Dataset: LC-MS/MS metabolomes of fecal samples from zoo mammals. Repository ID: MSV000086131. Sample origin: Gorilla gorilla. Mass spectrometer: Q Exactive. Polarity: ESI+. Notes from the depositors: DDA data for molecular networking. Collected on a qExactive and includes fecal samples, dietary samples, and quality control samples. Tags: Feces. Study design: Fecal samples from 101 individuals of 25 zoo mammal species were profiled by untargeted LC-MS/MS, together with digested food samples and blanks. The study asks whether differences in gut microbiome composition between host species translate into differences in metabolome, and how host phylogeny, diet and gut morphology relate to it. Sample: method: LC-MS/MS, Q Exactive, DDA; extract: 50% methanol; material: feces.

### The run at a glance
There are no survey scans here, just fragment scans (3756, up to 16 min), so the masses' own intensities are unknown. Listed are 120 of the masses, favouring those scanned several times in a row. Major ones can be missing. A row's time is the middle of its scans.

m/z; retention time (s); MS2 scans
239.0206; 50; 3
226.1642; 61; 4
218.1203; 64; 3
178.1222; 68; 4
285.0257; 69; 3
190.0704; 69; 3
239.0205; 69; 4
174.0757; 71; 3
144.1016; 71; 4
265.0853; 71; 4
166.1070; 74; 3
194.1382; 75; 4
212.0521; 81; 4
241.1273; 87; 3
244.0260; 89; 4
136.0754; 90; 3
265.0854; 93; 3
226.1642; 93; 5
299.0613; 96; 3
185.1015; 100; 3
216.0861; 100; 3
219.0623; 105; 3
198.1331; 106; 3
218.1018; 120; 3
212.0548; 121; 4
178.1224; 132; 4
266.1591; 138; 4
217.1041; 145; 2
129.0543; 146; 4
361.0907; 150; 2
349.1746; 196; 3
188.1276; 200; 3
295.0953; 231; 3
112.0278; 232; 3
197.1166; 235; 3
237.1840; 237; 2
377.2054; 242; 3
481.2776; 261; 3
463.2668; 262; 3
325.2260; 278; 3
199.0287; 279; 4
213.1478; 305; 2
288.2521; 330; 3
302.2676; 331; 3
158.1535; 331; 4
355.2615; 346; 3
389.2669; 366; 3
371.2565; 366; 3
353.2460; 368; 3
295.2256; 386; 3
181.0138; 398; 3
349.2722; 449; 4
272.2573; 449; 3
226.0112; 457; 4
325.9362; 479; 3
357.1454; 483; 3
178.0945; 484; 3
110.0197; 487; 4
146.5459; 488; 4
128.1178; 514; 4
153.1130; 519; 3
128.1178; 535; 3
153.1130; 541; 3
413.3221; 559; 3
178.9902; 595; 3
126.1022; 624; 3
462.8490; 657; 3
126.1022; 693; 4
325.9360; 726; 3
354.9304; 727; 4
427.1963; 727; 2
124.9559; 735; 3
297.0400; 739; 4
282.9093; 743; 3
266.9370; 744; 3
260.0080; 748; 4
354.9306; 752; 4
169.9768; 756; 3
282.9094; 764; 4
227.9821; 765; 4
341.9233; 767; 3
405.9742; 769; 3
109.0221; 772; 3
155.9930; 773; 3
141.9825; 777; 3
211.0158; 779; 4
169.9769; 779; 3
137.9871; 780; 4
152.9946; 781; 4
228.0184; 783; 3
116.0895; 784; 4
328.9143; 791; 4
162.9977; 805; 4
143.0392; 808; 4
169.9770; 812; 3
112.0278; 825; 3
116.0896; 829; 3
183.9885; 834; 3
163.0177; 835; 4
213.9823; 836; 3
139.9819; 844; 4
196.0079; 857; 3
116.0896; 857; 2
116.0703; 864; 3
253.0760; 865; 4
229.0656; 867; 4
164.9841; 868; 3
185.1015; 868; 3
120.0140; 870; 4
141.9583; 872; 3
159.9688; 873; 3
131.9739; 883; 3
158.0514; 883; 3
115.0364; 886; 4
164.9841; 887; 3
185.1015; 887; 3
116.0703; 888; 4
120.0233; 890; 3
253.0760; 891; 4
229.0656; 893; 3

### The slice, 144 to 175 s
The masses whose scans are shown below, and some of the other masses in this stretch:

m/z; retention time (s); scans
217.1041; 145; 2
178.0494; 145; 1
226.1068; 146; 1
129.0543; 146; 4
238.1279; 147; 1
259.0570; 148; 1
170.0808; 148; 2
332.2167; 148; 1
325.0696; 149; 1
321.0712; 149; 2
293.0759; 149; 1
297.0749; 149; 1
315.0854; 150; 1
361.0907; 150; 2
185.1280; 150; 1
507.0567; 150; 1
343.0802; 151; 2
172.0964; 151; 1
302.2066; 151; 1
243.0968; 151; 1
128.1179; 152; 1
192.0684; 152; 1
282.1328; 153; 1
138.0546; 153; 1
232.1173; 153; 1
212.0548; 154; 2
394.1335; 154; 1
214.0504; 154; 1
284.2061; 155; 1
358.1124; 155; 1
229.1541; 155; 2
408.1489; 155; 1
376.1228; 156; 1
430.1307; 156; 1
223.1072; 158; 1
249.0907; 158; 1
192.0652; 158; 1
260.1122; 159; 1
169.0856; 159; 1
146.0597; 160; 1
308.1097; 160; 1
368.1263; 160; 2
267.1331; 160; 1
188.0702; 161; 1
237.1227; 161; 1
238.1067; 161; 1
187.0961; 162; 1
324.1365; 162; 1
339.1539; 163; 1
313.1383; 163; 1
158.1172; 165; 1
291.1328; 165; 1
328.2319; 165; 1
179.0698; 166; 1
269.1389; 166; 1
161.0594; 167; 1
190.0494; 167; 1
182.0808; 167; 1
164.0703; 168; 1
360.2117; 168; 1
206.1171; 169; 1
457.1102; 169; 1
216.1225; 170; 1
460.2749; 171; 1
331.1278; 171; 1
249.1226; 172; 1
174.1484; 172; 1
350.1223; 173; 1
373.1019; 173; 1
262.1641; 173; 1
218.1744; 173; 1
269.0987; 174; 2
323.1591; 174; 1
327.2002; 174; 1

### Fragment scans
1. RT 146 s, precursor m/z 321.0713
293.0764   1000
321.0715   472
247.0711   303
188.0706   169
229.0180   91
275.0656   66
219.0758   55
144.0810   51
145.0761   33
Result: Mass differences fit CO to 293.0764, C2H2O3 to 247.0711. Ranked ion formulas (unconfirmed): C14H13N2O7+ 0.53. If right, neutral C14H12N2O7, [M+H]+. Under C14H13N2O7+: assigned ions: 293.0764 C13H13N2O6+, 275.0656 C13H11N2O5+, 247.0711 C12H11N2O4+, 219.0758 C11H11N2O3+, 188.0706 C11H10NO2+, 144.0810 C10H10N+.

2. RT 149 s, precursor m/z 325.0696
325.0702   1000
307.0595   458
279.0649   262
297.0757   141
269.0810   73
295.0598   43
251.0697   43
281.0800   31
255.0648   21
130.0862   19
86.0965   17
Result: Composition C18H13O6+; not identified further. This scan alone may not settle the call. (p = 0.92).
Peak formulas, by exact mass:
- m/z 325.0702 C18H13O6+ (precursor)
- m/z 307.0595 C18H11O5+
- m/z 297.0757 C17H13O5+
- m/z 295.0598 C17H11O5+
- m/z 281.0800 C17H13O4+
- m/z 279.0649 C17H11O4+
- m/z 269.0810 C16H13O4+
- m/z 255.0648 C15H11O4+
- m/z 251.0697 C16H11O3+

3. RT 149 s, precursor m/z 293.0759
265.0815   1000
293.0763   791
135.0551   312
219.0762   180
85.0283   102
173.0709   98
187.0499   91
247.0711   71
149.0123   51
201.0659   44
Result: Composition C13H13N2O6+; not identified further. (p = 0.99).
Peak formulas, by exact mass:
- m/z 293.0763 C13H13N2O6+ (precursor)
- m/z 265.0815 C12H13N2O5+
- m/z 247.0711 C12H11N2O4+
- m/z 219.0762 C11H11N2O3+
- m/z 201.0659 C11H9N2O2+
- m/z 187.0499 C10H7N2O2+
- m/z 173.0709 C10H9N2O+
- m/z 135.0551 C7H7N2O+
- m/z 85.0283 C4H5O2+

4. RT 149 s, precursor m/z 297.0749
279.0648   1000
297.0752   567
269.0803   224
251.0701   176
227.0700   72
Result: Composition C17H13O5+; not identified further. (p = 0.99).
Peak formulas, by exact mass:
- m/z 297.0752 C17H13O5+ (precursor)
- m/z 279.0648 C17H11O4+
- m/z 269.0803 C16H13O4+
- m/z 251.0701 C16H11O3+
- m/z 227.0700 C14H11O3+

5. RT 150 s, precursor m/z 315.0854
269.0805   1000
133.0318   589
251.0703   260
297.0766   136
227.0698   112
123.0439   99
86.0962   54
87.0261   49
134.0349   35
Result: Composition C17H15O6+; not identified further. (p = 0.94).
Peak formulas, by exact mass:
- m/z 297.0766 C17H13O5+
- m/z 269.0805 C16H13O4+
- m/z 251.0703 C16H11O3+
- m/z 227.0698 C14H11O3+
- m/z 123.0439 C7H7O2+

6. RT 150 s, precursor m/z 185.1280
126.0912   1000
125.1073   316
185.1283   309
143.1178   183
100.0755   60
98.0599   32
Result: Composition C9H17N2O2+; not identified further. (p = 1.00). Likely class: Pyrrolidines.
Peak formulas, by exact mass:
- m/z 185.1283 C9H17N2O2+ (precursor)
- m/z 143.1178 C7H15N2O+
- m/z 126.0912 C7H12NO+
- m/z 125.1073 C7H13N2+
- m/z 100.0755 C5H10NO+

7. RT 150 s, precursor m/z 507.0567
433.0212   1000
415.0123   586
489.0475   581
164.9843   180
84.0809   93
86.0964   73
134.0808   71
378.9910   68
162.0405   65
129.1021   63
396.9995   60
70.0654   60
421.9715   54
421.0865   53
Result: Mass differences fit H2O to 489.0475. Fragments with one fitting formula: 134.0808 C5H12NO3+, 129.1021 C6H13N2O+, 86.0964 C5H12N+, 84.0809 C5H10N+, 70.0654 C4H8N+. Ranked ion formulas (unconfirmed): C14H14F2N8O9P+ 0.50; C15H14ClF2N8O8+ 0.50.

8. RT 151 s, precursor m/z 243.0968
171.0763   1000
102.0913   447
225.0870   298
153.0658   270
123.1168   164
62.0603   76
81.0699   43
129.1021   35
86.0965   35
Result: Composition C10H15N2O5+; not identified further. (p = 0.94).
Peak formulas, by exact mass:
- m/z 225.0870 C10H13N2O4+
- m/z 171.0763 C7H11N2O3+
- m/z 153.0658 C7H9N2O2+
- m/z 123.1168 C9H15+
- m/z 102.0913 C5H12NO+
- m/z 81.0699 C6H9+
- m/z 62.0603 C2H8NO+

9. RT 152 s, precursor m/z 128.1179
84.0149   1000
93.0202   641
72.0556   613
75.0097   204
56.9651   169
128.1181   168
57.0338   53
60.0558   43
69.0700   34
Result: Mass differences fit C4H8 to 72.0556. Fragments with one fitting formula: 72.0556 C2H6N3+, 57.0338 C3H5O+.

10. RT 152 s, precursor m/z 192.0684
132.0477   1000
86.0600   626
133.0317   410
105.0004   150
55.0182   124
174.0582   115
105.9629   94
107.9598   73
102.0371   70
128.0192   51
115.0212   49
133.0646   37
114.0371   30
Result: Composition C7H14NO3S+; not identified further. (p = 0.99). Likely class: Carboxylic acids and derivatives.
Peak formulas, by exact mass:
- m/z 174.0582 C7H12NO2S+
- m/z 133.0317 C5H9O2S+
- m/z 132.0477 C5H10NOS+
- m/z 115.0212 C5H7OS+
- m/z 105.0004 C3H5O2S+
- m/z 102.0371 C4H8NS+
- m/z 86.0600 C4H8NO+
- m/z 55.0182 C3H3O+

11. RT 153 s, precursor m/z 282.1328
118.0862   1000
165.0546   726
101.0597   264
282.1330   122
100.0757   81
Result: Tentative composition C14H20NO5+. (p = 0.64).
Peak formulas, by exact mass:
- m/z 282.1330 C14H20NO5+ (precursor)
- m/z 165.0546 C9H9O3+
- m/z 118.0862 C5H12NO2+
- m/z 101.0597 C5H9O2+
- m/z 100.0757 C5H10NO+

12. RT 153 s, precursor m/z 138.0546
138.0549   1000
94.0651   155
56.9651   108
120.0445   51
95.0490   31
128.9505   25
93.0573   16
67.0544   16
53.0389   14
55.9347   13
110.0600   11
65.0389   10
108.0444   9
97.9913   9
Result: Composition C7H8NO2+; not identified further. (p = 1.00).
Peak formulas, by exact mass:
- m/z 138.0549 C7H8NO2+ (precursor)
- m/z 120.0445 C7H6NO+
- m/z 110.0600 C6H8NO+
- m/z 108.0444 C6H6NO+
- m/z 95.0490 C6H7O+
- m/z 94.0651 C6H8N+
- m/z 93.0573 C6H7N+•
- m/z 67.0544 C5H7+
- m/z 65.0389 C5H5+
- m/z 53.0389 C4H5+

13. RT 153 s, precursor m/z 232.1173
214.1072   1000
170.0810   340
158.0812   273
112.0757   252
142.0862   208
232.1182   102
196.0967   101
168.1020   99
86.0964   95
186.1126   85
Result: Likely formula C10H17NO5 ([M+H]+, ion C10H18NO5+). (p = 0.84).
Peak formulas, by exact mass:
- m/z 232.1182 C10H18NO5+ (precursor)
- m/z 214.1072 C10H16NO4+
- m/z 196.0967 C10H14NO3+
- m/z 186.1126 C9H16NO3+
- m/z 170.0810 C8H12NO3+
- m/z 168.1020 C9H14NO2+
- m/z 158.0812 C7H12NO3+
- m/z 142.0862 C7H12NO2+
- m/z 112.0757 C6H10NO+
- m/z 86.0964 C5H12N+
Candidates for C10H17NO5 [M+H]+, with the chance of each:
- O=C(O)C1CCCCC(=O)N1CC(O)CO (in silico), p=0.12
- something else, p=0.88

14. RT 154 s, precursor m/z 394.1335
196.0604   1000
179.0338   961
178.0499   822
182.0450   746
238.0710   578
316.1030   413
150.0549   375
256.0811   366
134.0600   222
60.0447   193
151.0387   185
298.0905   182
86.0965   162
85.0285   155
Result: Likely formula C15H23NO11 ([M+H]+, ion C15H24NO11+). (p = 0.98).
Peak formulas, by exact mass:
- m/z 316.1030 C13H18NO8+
- m/z 256.0811 C11H14NO6+
- m/z 196.0604 C9H10NO4+
- m/z 182.0450 C8H8NO4+
- m/z 179.0338 C9H7O4+
- m/z 178.0499 C9H8NO3+
- m/z 151.0387 C8H7O3+
- m/z 150.0549 C8H8NO2+
- m/z 134.0600 C8H8NO+
- m/z 86.0965 C5H12N+
- m/z 85.0285 C4H5O2+
- m/z 60.0447 C2H6NO+
Candidates for C15H23NO11 [M+H]+, with the chance of each:
- CC(=O)NC1C(O)CC(O)(C(=O)O)OC1C(OC(C)=O)C(O)COC(C)=O, p=0.24
- CC(=O)NC1C(O)CC(O)(C(=O)O)OC1C(O)C(COC(C)=O)OC(C)=O, p=0.07
- CC(=O)NC(C(O)CC(=O)C(=O)O)C(O)C(OC(C)=O)C(O)COC(C)=O, p=0.04
- something else, p=0.65

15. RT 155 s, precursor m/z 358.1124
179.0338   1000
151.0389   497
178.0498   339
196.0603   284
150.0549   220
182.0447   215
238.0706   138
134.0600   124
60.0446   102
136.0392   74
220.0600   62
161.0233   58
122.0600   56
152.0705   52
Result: Elutes with scan 14, and the two masses fit one molecule, C15H23NO11, as [M+H]+ there and [M+H-2H2O]+ here. So this ion is probably C15H20NO9+.
Peak formulas, by exact mass:
- m/z 238.0706 C11H12NO5+
- m/z 220.0600 C11H10NO4+
- m/z 196.0603 C9H10NO4+
- m/z 182.0447 C8H8NO4+
- m/z 179.0338 C9H7O4+
- m/z 178.0498 C9H8NO3+
- m/z 161.0233 C9H5O3+
- m/z 152.0705 C8H10NO2+
- m/z 151.0389 C8H7O3+
- m/z 150.0549 C8H8NO2+
- m/z 136.0392 C7H6NO2+
- m/z 134.0600 C8H8NO+
- m/z 122.0600 C7H8NO+
- m/z 60.0446 C2H6NO+

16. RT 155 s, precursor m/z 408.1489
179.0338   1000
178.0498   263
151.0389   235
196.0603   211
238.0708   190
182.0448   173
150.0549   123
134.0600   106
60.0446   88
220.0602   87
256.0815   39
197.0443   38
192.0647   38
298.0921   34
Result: Composition C16H26NO11+; not identified further. (p = 0.99). Likely class: Organooxygen compounds.
Peak formulas, by exact mass:
- m/z 220.0602 C11H10NO4+
- m/z 196.0603 C9H10NO4+
- m/z 182.0448 C8H8NO4+
- m/z 179.0338 C9H7O4+
- m/z 178.0498 C9H8NO3+
- m/z 151.0389 C8H7O3+
- m/z 150.0549 C8H8NO2+
- m/z 134.0600 C8H8NO+
- m/z 60.0446 C2H6NO+

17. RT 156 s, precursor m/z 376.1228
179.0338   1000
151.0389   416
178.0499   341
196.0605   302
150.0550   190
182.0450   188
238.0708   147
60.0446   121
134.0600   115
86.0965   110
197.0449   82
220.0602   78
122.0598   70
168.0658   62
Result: Appears at about the same time as scan 14, and together they fit one molecule, C15H23NO11, as [M+H]+ there and [M+H-H2O]+ here. The ion is then C15H22NO10+.
Peak formulas, by exact mass:
- m/z 238.0708 C11H12NO5+
- m/z 197.0449 C9H9O5+
- m/z 196.0605 C9H10NO4+
- m/z 182.0450 C8H8NO4+
- m/z 179.0338 C9H7O4+
- m/z 178.0499 C9H8NO3+
- m/z 168.0658 C8H10NO3+
- m/z 151.0389 C8H7O3+
- m/z 150.0550 C8H8NO2+
- m/z 134.0600 C8H8NO+
- m/z 122.0598 C7H8NO+
- m/z 86.0965 C5H12N+
- m/z 60.0446 C2H6NO+

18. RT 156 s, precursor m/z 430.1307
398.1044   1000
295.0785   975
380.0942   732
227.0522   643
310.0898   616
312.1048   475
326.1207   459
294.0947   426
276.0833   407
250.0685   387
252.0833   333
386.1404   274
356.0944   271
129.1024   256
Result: Likely formula C16H25NO11 ([M+Na]+, ion C16H25NNaO11+). (p = 0.86).
Peak formulas, by exact mass:
- m/z 398.1044 C15H21NNaO10+
- m/z 356.0944 C13H19NNaO9+
- m/z 326.1207 C13H21NNaO7+
- m/z 312.1048 C12H19NNaO7+
- m/z 310.0898 C12H17NNaO7+
- m/z 295.0785 C12H16NaO7+
- m/z 294.0947 C12H17NNaO6+
- m/z 276.0833 C12H15NNaO5+
- m/z 252.0833 C10H15NNaO5+
- m/z 250.0685 C10H13NNaO5+
- m/z 227.0522 C8H12NaO6+
Candidates for C16H25NO11 [M+Na]+, with the chance of each:
- COC1(C(=O)O)CC(O)C(NC(C)=O)C(C(OC(C)=O)C(O)COC(C)=O)O1 (in silico), p=0.06
- COC1(C(=O)O)CC(OC(C)=O)C(NC(C)=O)C(C(O)C(O)COC(C)=O)O1, p=0.05
- something else, p=0.89

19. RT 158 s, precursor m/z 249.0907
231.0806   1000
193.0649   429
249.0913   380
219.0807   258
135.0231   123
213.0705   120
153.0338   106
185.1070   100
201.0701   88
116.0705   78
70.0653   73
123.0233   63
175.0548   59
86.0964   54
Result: Mass differences fit H2O to 231.0806, CH2O to 219.0807, 2 H2O to 213.0705. Ranked ion formulas (unconfirmed): C17H13O2+ 0.90. Under C17H13O2+: assigned product ions: 231.0806 C17H11O+, 219.0807 C16H11O+, 213.0705 C17H9+, 201.0701 C16H9+, 193.0649 C14H9O+.

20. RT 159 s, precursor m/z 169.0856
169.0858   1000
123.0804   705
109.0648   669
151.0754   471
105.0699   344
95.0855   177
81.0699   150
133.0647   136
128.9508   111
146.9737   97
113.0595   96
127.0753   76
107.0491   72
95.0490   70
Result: Composition C9H13O3+; not identified further. (p = 1.00).
Peak formulas, by exact mass:
- m/z 169.0858 C9H13O3+ (precursor)
- m/z 151.0754 C9H11O2+
- m/z 133.0647 C9H9O+
- m/z 127.0753 C7H11O2+
- m/z 123.0804 C8H11O+
- m/z 113.0595 C6H9O2+
- m/z 109.0648 C7H9O+
- m/z 107.0491 C7H7O+
- m/z 105.0699 C8H9+
- m/z 95.0855 C7H11+
- m/z 95.0490 C6H7O+
- m/z 81.0699 C6H9+

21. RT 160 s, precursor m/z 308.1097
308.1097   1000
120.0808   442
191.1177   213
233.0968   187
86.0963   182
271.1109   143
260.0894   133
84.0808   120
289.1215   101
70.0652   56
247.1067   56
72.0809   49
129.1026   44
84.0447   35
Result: Likely formula C13H19NO6 ([M+Na]+, ion C13H19NNaO6+). This ion alone may not settle the call. (p = 0.75).
Peak formulas, by exact mass:
- m/z 308.1097 C13H19NNaO6+ (precursor)
- m/z 260.0894 C12H15NNaO4+
- m/z 120.0808 C8H10N+
- m/z 86.0963 C5H12N+
- m/z 84.0808 C5H10N+
- m/z 84.0447 C4H6NO+
- m/z 72.0809 C4H10N+
- m/z 70.0652 C4H8N+

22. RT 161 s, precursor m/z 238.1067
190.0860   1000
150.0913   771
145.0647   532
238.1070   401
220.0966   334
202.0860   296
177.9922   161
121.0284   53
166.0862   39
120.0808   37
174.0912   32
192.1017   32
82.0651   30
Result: Likely formula C12H15NO4 ([M+H]+, ion C12H16NO4+). (p = 0.86).
Peak formulas, by exact mass:
- m/z 238.1070 C12H16NO4+ (precursor)
- m/z 220.0966 C12H14NO3+
- m/z 202.0860 C12H12NO2+
- m/z 190.0860 C11H12NO2+
- m/z 150.0913 C9H12NO+
- m/z 145.0647 C10H9O+
- m/z 121.0284 C7H5O2+

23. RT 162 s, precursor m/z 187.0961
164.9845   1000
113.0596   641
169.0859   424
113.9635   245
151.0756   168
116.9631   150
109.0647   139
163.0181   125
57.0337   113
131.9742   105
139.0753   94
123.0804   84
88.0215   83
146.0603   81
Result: Likely formula C9H14O4 ([M+H]+, ion C9H15O4+).

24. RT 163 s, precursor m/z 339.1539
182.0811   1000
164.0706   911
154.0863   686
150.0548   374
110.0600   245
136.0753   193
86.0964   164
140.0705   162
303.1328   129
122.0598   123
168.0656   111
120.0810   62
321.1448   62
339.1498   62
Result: Composition C16H23N2O6+; not identified further. (p = 0.97).
Peak formulas, by exact mass:
- m/z 321.1448 C16H21N2O5+
- m/z 303.1328 C16H19N2O4+
- m/z 182.0811 C9H12NO3+
- m/z 168.0656 C8H10NO3+
- m/z 164.0706 C9H10NO2+
- m/z 154.0863 C8H12NO2+
- m/z 150.0548 C8H8NO2+
- m/z 140.0705 C7H10NO2+
- m/z 136.0753 C8H10NO+
- m/z 122.0598 C7H8NO+
- m/z 120.0810 C8H10N+
- m/z 110.0600 C6H8NO+
- m/z 86.0964 C5H12N+

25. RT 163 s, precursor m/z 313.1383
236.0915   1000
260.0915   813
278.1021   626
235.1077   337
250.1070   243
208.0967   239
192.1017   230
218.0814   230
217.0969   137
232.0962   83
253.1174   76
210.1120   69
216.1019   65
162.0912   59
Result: Likely formula C14H20N2O6 ([M+H]+, ion C14H21N2O6+). (p = 0.83).
Peak formulas, by exact mass:
- m/z 278.1021 C14H16NO5+
- m/z 260.0915 C14H14NO4+
- m/z 253.1174 C12H17N2O4+
- m/z 250.1070 C13H16NO4+
- m/z 236.0915 C12H14NO4+
- m/z 235.1077 C12H15N2O3+
- m/z 232.0962 C13H14NO3+
- m/z 218.0814 C12H12NO3+
- m/z 217.0969 C12H13N2O2+
- m/z 216.1019 C13H14NO2+
- m/z 210.1120 C11H16NO3+
- m/z 208.0967 C11H14NO3+
- m/z 192.1017 C11H14NO2+
- m/z 162.0912 C10H12NO+

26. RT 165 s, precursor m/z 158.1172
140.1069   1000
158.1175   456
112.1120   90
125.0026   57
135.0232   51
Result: Likely formula C8H15NO2 ([M+H]+, ion C8H16NO2+). (p = 0.86).
Peak formulas, by exact mass:
- m/z 158.1175 C8H16NO2+ (precursor)
- m/z 140.1069 C8H14NO+
- m/z 112.1120 C7H14N+
Candidates for C8H15NO2 [M+H]+, with the chance of each:
- 1-[(2S)-2-hydroxypropyl]piperidin-2-one, CC(O)CN1CCCCC1=O, p=0.25
- something else, p=0.75

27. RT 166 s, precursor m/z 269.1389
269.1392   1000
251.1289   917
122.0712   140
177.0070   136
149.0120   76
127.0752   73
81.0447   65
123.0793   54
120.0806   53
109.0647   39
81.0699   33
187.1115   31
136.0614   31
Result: Tentative composition C15H17N4O+. (p = 0.59).
Peak formulas, by exact mass:
- m/z 269.1392 C15H17N4O+ (precursor)
- m/z 251.1289 C15H15N4+
- m/z 122.0712 C6H8N3+
- m/z 120.0806 C8H10N+
- m/z 109.0647 C7H9O+
- m/z 81.0447 C4H5N2+
Candidates for C15H16N4O [M+H]+, with the chance of each:
- Cc1cc(C)n2nc3nc4c(cc3c2n1)CCC(O)C4 (in silico), p=0.06
- Cc1cc(C)n2nc3nc4c(cc3c2n1)CCCC4O (in silico), p=0.04
- Cc1cc(CO)nc2c3cc4c(nc3nn12)CCCC4 (in silico), p=0.03
- something else, p=0.87

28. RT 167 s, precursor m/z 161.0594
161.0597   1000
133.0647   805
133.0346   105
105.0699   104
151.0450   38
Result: Composition C10H9O2+; not identified further. (p = 1.00).
Peak formulas, by exact mass:
- m/z 161.0597 C10H9O2+ (precursor)
- m/z 133.0647 C9H9O+
- m/z 105.0699 C8H9+

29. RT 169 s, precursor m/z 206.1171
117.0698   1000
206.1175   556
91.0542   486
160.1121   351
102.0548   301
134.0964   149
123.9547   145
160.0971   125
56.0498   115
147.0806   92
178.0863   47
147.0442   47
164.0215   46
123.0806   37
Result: Composition C12H16NO2+; not identified further. (p = 1.00).
Peak formulas, by exact mass:
- m/z 206.1175 C12H16NO2+ (precursor)
- m/z 178.0863 C10H12NO2+
- m/z 160.1121 C11H14N+
- m/z 147.0806 C10H11O+
- m/z 147.0442 C9H7O2+
- m/z 134.0964 C9H12N+
- m/z 117.0698 C9H9+
- m/z 102.0548 C4H8NO2+
- m/z 91.0542 C7H7+
- m/z 56.0498 C3H6N+

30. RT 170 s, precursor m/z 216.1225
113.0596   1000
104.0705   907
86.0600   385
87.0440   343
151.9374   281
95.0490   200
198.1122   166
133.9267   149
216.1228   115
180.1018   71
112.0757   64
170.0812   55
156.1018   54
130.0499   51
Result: Likely formula C10H17NO4 ([M+H]+, ion C10H18NO4+). (p = 0.88).
Peak formulas, by exact mass:
- m/z 216.1228 C10H18NO4+ (precursor)
- m/z 198.1122 C10H16NO3+
- m/z 180.1018 C10H14NO2+
- m/z 170.0812 C8H12NO3+
- m/z 156.1018 C8H14NO2+
- m/z 130.0499 C5H8NO3+
- m/z 113.0596 C6H9O2+
- m/z 112.0757 C6H10NO+
- m/z 104.0705 C4H10NO2+
- m/z 95.0490 C6H7O+
- m/z 87.0440 C4H7O2+
- m/z 86.0600 C4H8NO+
Candidates for C10H17NO4 [M+H]+, with the chance of each:
- Fuscoatramide, CC(=CC(=O)NCCCC(=O)O)CCO, p=0.16
- CC(=O)CCCC(=O)NCCCC(=O)O (in silico), p=0.03
- something else, p=0.81

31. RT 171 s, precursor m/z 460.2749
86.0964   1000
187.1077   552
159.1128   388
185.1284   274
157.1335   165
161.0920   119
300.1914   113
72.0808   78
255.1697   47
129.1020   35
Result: Likely formula C20H37N5O7 ([M+H]+, ion C20H38N5O7+). (p = 0.96). Likely class: Carboxylic acids and derivatives.
Peak formulas, by exact mass:
- m/z 300.1914 C14H26N3O4+
- m/z 255.1697 C13H23N2O3+
- m/z 187.1077 C8H15N2O3+
- m/z 185.1284 C9H17N2O2+
- m/z 161.0920 C6H13N2O3+
- m/z 159.1128 C7H15N2O2+
- m/z 157.1335 C8H17N2O+
- m/z 86.0964 C5H12N+
- m/z 72.0808 C4H10N+
Candidates for C20H37N5O7 [M+H]+, with the chance of each:
- CCC(C)C(NC(=O)C(NC(=O)C(N)CO)C(C)C)C(=O)NC(C)C(=O)NC(C)C(=O)O (in silico), p=0.11
- something else, p=0.89

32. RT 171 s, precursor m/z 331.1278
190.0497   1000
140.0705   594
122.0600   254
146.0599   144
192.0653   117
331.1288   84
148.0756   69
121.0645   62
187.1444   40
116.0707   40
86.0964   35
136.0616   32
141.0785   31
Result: Tentative composition C17H19N2O5+. (p = 0.50).
Peak formulas, by exact mass:
- m/z 331.1288 C17H19N2O5+ (precursor)
- m/z 192.0653 C10H10NO3+
- m/z 190.0497 C10H8NO3+
- m/z 148.0756 C9H10NO+
- m/z 146.0599 C9H8NO+
- m/z 140.0705 C7H10NO2+
- m/z 122.0600 C7H8NO+
- m/z 121.0645 C8H9O+

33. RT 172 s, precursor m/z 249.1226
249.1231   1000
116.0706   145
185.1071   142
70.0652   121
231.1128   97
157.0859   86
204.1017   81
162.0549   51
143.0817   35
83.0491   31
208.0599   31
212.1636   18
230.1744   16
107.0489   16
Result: Tentative composition C13H17N2O3+. (p = 0.59).
Peak formulas, by exact mass:
- m/z 249.1231 C13H17N2O3+ (precursor)
- m/z 231.1128 C13H15N2O2+
- m/z 204.1017 C12H14NO2+
- m/z 185.1071 C12H13N2+
- m/z 162.0549 C9H8NO2+
- m/z 157.0859 C8H13O3+
- m/z 143.0817 C6H11N2O2+
- m/z 116.0706 C5H10NO2+
- m/z 107.0489 C7H7O+
- m/z 83.0491 C5H7O+
- m/z 70.0652 C4H8N+

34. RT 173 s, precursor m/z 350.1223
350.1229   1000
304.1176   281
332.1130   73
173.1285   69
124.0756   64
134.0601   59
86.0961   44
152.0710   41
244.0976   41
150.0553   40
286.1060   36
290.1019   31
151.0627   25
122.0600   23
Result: Likely formula C17H19NO7 ([M+H]+, ion C17H20NO7+). (p = 0.82).
Peak formulas, by exact mass:
- m/z 350.1229 C17H20NO7+ (precursor)
- m/z 332.1130 C17H18NO6+
- m/z 304.1176 C16H18NO5+
- m/z 290.1019 C15H16NO5+
- m/z 244.0976 C14H14NO3+
- m/z 152.0710 C8H10NO2+
- m/z 150.0553 C8H8NO2+
- m/z 134.0601 C8H8NO+
- m/z 124.0756 C7H10NO+
- m/z 122.0600 C7H8NO+
- m/z 86.0961 C5H12N+

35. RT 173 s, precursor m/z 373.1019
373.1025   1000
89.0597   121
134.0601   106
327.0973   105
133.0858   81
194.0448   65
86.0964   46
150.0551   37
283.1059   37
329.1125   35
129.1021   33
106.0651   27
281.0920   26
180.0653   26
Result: Likely formula C18H16N2O7 ([M+H]+, ion C18H17N2O7+). (p = 0.93).
Peak formulas, by exact mass:
- m/z 373.1025 C18H17N2O7+ (precursor)
- m/z 329.1125 C17H17N2O5+
- m/z 327.0973 C17H15N2O5+
- m/z 281.0920 C16H13N2O3+
- m/z 194.0448 C9H8NO4+
- m/z 180.0653 C9H10NO3+
- m/z 150.0551 C8H8NO2+
- m/z 134.0601 C8H8NO+
- m/z 106.0651 C7H8N+
- m/z 89.0597 C4H9O2+
Candidates for C18H16N2O7 [M+H]+, with the chance of each:
- O=C(O)C1=NC(C(=O)O)CC(C=CN2c3ccc(O)cc3CC2C(=O)O)=C1 (in silico), p=0.13
- O=C(O)C1=NC(C(=O)O)CC(C=CN2c3cc(O)ccc3CC2C(=O)O)=C1 (in silico), p=0.03
- something else, p=0.84

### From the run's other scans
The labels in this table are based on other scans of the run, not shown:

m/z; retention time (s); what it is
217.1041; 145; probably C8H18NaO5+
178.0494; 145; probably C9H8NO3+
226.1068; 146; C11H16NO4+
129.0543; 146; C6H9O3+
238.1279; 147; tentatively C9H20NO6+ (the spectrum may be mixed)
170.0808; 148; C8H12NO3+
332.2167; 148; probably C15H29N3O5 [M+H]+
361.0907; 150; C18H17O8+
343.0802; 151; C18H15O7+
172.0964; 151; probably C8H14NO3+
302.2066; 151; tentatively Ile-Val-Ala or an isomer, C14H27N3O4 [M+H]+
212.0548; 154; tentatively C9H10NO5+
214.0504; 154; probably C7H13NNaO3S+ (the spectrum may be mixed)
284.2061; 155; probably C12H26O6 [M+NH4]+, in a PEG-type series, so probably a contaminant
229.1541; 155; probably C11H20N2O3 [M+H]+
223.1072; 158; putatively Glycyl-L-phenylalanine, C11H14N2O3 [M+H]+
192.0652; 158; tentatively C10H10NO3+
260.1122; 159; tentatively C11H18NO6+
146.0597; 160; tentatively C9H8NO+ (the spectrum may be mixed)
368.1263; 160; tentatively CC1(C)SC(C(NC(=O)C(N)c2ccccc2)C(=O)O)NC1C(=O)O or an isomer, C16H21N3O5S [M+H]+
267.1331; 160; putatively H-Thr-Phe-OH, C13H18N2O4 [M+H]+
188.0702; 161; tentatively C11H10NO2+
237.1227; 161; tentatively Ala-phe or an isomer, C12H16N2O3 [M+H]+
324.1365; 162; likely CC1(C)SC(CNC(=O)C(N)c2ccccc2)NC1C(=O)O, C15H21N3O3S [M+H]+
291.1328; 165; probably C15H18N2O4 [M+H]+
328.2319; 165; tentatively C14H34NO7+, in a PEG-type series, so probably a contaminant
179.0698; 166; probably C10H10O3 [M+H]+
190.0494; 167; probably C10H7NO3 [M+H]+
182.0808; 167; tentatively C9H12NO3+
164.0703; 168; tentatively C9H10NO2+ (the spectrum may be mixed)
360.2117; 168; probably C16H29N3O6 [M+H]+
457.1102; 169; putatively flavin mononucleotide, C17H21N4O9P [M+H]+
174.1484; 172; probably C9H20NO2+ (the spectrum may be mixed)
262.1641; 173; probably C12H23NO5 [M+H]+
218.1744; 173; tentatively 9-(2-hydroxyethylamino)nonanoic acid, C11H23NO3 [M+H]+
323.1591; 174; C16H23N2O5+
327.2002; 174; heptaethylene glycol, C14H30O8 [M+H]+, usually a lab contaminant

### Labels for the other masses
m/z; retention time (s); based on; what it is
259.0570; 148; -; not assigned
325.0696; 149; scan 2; probably C18H13O6+
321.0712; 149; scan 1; not assigned
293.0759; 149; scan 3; C13H13N2O6+
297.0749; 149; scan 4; C17H13O5+
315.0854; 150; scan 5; C17H15O6+
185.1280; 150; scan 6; C9H17N2O2+
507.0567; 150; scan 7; not assigned
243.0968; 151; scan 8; C10H15N2O5+
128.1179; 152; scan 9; not assigned
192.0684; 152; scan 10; C7H14NO3S+
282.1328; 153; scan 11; tentatively C14H20NO5+
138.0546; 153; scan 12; C7H8NO2+
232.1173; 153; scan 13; probably C10H17NO5 [M+H]+
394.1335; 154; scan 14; probably C15H23NO11 [M+H]+
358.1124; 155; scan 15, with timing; probably [M+H-2H2O]+ of the molecule that gives 394.1335 (C15H23NO11)
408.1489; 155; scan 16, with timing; probably [M+H]+ of the molecule that gives 430.1307 (C16H25NO11)
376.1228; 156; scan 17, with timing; probably [M+H-H2O]+ of the molecule that gives 394.1335 (C15H23NO11)
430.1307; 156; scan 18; probably C16H25NO11 [M+Na]+
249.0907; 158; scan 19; not assigned
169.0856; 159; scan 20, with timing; probably [M+H-H2O]+ of the molecule that gives 187.0961 (C9H14O4)
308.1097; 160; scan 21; probably C13H19NO6 [M+Na]+
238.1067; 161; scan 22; probably C12H15NO4 [M+H]+
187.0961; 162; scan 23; probably C9H14O4 [M+H]+
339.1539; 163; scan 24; C16H23N2O6+
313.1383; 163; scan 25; probably C14H20N2O6 [M+H]+
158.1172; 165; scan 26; probably C8H15NO2 [M+H]+
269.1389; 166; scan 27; tentatively C15H17N4O+
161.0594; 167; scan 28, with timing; probably [M+H-H2O]+ of the molecule that gives 179.0698 (C10H10O3)
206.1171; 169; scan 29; C12H16NO2+
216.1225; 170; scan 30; probably C10H17NO4 [M+H]+
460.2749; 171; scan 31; probably C20H37N5O7 [M+H]+
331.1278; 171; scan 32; tentatively C17H19N2O5+
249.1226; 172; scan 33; tentatively C13H17N2O3+
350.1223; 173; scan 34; probably C17H19NO7 [M+H]+
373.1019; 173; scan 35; probably C18H16N2O7 [M+H]+
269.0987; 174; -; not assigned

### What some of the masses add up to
- At 154 s, 3 masses probably come from one molecule, C15H23NO11: 394.1335 [M+H]+, 376.1228 [M+H-H2O]+ and 358.1124 [M+H-2H2O]+.
- At 156 s, 2 masses probably come from one molecule, C16H25NO11: 430.1307 [M+Na]+ and 408.1489 [M+H]+.
- At 162 s, 2 masses probably come from one molecule, C9H14O4: 187.0961 [M+H]+ and 169.0856 [M+H-H2O]+.
- At 166 s, 2 masses probably come from one molecule, C10H10O3: 179.0698 [M+H]+ and 161.0594 [M+H-H2O]+.